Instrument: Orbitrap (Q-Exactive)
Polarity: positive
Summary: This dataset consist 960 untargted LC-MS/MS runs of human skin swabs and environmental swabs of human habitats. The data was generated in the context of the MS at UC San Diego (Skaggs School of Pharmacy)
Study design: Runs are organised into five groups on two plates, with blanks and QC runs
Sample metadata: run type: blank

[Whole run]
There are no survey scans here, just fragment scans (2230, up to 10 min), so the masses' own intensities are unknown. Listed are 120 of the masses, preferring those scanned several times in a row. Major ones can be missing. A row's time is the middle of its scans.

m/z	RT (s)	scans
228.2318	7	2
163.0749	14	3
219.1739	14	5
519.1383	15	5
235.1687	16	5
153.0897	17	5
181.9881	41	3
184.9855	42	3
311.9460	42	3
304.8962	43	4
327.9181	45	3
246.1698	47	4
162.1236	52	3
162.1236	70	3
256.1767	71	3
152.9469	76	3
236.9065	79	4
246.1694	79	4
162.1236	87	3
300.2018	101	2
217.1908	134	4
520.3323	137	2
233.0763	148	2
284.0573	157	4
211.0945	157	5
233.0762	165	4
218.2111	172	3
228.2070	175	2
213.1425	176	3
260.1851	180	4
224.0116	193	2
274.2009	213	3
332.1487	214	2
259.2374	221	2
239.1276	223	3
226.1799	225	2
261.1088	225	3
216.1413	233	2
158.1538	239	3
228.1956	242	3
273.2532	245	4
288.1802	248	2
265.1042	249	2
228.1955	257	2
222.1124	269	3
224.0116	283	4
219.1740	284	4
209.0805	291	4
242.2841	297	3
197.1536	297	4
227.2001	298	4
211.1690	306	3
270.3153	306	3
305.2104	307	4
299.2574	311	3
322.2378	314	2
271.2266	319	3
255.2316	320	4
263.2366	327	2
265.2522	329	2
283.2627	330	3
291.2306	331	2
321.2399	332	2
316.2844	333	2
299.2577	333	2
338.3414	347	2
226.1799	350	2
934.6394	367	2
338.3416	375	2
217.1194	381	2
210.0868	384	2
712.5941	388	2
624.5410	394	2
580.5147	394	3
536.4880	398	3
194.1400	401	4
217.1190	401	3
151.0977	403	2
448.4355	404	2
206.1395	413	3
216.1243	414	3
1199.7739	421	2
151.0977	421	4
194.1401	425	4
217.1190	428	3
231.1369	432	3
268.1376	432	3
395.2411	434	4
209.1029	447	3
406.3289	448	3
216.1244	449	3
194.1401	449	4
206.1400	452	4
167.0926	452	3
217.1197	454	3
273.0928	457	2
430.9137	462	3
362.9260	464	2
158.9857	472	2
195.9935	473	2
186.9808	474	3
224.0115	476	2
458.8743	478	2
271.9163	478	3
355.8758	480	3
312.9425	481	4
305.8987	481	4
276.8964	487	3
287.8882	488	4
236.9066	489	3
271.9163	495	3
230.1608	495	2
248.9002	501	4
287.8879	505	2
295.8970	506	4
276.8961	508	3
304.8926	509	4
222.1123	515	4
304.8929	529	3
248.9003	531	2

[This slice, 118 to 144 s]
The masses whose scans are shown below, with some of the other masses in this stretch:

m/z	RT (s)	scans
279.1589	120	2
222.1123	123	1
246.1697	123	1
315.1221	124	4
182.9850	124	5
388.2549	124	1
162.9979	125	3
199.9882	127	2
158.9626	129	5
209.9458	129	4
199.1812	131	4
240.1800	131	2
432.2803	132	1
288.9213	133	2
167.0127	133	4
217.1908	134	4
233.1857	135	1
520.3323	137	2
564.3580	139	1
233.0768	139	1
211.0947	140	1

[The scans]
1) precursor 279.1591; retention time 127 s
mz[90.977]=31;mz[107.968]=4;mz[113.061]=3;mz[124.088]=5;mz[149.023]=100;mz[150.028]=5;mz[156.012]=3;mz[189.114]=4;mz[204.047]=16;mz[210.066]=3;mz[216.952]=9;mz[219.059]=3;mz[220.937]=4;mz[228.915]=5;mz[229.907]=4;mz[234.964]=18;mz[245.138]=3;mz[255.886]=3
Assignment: Best ion formula, uncertain: C16H23O4+. (p = 0.59). Class: Benzene and substituted derivatives.
Ranked candidates for C16H22O4 [M+H]+:
- 0.19 Dibutyl phthalate, CCCCOC(=O)c1ccccc1C(=O)OCCCC
- 0.81 other
Annotated peaks:
- m/z 149.023 C8H5O3+

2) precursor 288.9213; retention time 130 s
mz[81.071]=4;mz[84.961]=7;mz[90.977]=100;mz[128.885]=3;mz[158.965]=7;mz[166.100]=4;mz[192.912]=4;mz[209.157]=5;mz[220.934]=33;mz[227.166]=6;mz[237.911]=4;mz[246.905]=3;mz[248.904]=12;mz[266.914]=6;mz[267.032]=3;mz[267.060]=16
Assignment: Reads as inorganic or metal-containing ion. (p = 0.80)

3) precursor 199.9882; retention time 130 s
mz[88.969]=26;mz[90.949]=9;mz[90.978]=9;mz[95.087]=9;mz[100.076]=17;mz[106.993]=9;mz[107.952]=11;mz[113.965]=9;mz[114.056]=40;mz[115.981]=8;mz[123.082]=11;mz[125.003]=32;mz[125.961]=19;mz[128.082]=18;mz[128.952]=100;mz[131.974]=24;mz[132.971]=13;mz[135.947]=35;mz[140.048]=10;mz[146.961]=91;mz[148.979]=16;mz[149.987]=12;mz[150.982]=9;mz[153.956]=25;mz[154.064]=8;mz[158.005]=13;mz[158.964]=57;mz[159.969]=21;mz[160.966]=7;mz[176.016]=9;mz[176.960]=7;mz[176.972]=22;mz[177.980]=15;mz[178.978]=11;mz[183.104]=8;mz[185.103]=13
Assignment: Reads as inorganic or metal-containing ion. (p = 0.80)

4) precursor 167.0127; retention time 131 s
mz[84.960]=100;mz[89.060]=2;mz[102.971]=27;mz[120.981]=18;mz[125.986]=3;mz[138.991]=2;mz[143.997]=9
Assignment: Reads as inorganic or metal-containing ion. (p = 0.80)

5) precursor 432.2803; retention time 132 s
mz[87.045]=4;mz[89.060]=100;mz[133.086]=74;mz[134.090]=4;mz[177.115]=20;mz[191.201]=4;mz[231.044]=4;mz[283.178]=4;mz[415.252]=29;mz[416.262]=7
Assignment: [M+NH4]+ of C18H38O10, probably Nonaethylene glycol, OCCOCCOCCOCCOCCOCCOCCOCCOCCO. (p = 0.87). Class: Organooxygen compounds.
Ranked candidates for C18H38O10 [M+NH4]+:
- 0.87 Nonaethylene glycol, OCCOCCOCCOCCOCCOCCOCCOCCOCCO
- 0.13 other
Annotated peaks:
- m/z 89.060 C4H9O2+ from *CCOCCO
- m/z 133.086 C6H13O3+ from *CCOCCOCCO
- m/z 177.115 C11H15NO+•

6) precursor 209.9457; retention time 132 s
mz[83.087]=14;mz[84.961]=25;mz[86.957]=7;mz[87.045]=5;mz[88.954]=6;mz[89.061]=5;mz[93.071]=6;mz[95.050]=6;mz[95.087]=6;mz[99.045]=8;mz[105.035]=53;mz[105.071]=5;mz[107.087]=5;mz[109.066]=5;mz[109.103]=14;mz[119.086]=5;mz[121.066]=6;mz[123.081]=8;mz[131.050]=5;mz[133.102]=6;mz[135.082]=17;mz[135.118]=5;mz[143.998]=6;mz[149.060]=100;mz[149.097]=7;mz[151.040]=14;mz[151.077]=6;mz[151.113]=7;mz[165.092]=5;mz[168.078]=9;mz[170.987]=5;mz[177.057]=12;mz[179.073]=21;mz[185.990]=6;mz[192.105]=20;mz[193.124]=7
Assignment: No formula scored well. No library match.

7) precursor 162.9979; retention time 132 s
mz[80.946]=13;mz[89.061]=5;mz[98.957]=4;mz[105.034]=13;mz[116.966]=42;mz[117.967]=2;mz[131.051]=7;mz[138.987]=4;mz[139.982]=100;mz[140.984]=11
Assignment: Reads as inorganic or metal-containing ion. (p = 0.80)

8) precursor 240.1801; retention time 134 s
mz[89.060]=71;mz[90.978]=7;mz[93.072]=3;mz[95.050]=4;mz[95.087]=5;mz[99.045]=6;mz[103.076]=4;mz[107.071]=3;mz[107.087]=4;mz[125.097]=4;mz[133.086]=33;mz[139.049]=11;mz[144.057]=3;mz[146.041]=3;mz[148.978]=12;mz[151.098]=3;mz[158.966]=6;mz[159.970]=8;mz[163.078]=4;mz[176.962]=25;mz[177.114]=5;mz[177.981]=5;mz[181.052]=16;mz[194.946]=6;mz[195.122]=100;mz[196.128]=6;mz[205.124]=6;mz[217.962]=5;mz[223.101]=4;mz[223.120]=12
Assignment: C10H26NO5+; most likely C10H22O5 as [M+NH4]+. No structure assigned. This scan alone may not settle the call. (p = 0.76).
Ranked candidates for C10H22O5 [M+NH4]+:
- 0.27 3,6,9,12-Tetraoxatetradecan-1-ol, CCOCCOCCOCCOCCO
- 0.73 other
Annotated peaks:
- m/z 89.060 C4H9O2+
- m/z 95.087 C7H11+
- m/z 99.045 C5H7O2+
- m/z 195.122 C8H19O5+ (C2H7N lost)

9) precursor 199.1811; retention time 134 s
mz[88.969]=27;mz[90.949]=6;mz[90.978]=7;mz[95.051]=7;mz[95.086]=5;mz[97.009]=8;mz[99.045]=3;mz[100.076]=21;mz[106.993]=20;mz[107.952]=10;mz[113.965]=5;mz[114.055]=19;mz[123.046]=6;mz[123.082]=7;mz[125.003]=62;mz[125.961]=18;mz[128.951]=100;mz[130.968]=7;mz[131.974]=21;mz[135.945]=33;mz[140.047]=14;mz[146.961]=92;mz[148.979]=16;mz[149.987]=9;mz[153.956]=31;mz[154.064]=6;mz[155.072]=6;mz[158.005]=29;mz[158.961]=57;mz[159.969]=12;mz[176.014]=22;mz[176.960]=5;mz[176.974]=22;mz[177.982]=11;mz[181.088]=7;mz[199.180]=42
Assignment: Small ions: 100.076 C5H10NO+. No formula scored well. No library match.

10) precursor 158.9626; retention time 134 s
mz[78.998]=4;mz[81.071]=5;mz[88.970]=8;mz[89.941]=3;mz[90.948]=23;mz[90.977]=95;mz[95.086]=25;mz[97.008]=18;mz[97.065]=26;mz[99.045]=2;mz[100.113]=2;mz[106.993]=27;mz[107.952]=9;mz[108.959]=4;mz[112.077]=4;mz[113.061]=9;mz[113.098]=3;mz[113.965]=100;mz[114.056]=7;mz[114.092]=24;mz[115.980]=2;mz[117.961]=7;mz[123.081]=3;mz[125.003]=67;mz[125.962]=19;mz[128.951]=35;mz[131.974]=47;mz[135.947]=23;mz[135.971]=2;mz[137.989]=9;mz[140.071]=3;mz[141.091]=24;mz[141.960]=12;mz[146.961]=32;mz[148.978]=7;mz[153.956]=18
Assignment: Reads as salt cluster ion. (p = 0.80)

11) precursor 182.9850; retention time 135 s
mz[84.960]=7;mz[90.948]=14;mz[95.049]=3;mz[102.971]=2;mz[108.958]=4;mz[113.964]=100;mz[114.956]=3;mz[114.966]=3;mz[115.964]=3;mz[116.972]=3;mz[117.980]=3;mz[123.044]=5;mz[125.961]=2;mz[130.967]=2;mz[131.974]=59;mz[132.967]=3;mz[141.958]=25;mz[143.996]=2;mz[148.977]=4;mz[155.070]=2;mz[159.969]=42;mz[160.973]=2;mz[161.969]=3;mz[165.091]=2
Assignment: Reads as inorganic or metal-containing ion. (p = 0.80)

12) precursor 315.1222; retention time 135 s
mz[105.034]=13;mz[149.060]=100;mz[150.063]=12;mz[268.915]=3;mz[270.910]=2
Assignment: Likely Diethylene glycol dibenzoate, O=C(OCCOCCOC(=O)c1ccccc1)c1ccccc1 or a close isomer (C18H18O5, [M+H]+). (p = 0.89).
Ranked candidates for C18H18O5 [M+H]+:
- 0.42 Diethylene glycol dibenzoate, O=C(OCCOCCOC(=O)c1ccccc1)c1ccccc1
- 0.58 other
Annotated peaks:
- m/z 105.034 C7H5O+
- m/z 149.060 C9H9O2+

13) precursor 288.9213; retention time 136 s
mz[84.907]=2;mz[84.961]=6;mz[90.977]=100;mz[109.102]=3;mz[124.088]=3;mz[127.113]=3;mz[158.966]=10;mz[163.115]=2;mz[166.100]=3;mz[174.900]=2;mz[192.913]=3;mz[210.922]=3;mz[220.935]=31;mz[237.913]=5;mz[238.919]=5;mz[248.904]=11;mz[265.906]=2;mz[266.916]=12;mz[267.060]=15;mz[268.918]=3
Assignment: Reads as inorganic or metal-containing ion. (p = 0.80)

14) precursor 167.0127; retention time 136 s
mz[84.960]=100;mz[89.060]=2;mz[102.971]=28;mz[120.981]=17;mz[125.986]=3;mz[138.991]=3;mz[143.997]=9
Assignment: Reads as inorganic or metal-containing ion. (p = 0.80)

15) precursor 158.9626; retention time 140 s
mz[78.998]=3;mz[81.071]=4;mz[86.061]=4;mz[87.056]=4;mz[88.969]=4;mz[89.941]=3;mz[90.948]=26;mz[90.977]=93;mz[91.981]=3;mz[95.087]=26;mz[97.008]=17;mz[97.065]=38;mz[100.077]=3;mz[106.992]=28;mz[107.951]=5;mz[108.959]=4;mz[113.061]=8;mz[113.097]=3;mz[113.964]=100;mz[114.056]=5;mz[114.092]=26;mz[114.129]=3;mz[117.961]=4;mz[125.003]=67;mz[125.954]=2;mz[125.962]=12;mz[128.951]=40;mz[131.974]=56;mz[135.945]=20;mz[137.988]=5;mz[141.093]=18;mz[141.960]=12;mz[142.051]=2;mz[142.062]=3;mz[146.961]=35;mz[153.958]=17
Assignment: Reads as salt cluster ion. (p = 0.80)

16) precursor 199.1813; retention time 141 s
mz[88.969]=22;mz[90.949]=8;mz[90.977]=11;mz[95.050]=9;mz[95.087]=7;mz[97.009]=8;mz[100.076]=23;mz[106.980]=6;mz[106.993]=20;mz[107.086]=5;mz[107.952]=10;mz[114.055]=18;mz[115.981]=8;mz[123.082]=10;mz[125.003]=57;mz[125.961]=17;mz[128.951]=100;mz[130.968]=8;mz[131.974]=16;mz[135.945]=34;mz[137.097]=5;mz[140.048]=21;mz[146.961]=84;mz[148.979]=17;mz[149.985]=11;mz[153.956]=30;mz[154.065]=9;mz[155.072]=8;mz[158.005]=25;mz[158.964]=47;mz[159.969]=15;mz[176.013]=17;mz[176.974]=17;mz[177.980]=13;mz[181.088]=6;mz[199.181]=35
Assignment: Small ions: 100.076 C5H10NO+. No formula scored well. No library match.

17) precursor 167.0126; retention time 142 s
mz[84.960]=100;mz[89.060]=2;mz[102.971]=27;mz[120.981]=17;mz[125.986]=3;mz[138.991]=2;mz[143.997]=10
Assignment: Reads as inorganic or metal-containing ion. (p = 0.80)

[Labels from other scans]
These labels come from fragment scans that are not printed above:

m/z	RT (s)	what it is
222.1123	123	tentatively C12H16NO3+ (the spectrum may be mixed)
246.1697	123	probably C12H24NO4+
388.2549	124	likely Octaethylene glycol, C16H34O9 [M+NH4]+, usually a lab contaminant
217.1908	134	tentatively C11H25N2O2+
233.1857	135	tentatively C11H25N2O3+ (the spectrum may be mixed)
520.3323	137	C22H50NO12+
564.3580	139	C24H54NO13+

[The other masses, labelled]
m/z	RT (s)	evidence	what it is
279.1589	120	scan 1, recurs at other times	tentatively C16H23O4+ (perhaps background, or a peak's tail)
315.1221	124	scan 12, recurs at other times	likely Diethylene glycol dibenzoate or an isomer, C18H18O5 [M+H]+, usually a lab contaminant (perhaps background, or a peak's tail)
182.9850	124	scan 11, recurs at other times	probably an inorganic or metal-containing ion (perhaps background, or a peak's tail)
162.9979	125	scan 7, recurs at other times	probably an inorganic or metal-containing ion (perhaps background, or a peak's tail)
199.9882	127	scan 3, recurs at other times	probably an inorganic or metal-containing ion (perhaps background, or a peak's tail)
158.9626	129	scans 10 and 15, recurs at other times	probably a salt cluster ion (perhaps background, or a peak's tail)
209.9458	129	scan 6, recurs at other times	unlabelled (perhaps background, or a peak's tail)
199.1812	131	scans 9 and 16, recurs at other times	unlabelled (perhaps background, or a peak's tail)
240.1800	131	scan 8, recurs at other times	probably C10H22O5 [M+NH4]+ (perhaps background, or a peak's tail)
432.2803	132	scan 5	likely Nonaethylene glycol, C18H38O10 [M+NH4]+, usually a lab contaminant
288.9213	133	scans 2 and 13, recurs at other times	probably an inorganic or metal-containing ion (perhaps background, or a peak's tail)
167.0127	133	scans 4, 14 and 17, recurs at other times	probably an inorganic or metal-containing ion (perhaps background, or a peak's tail)
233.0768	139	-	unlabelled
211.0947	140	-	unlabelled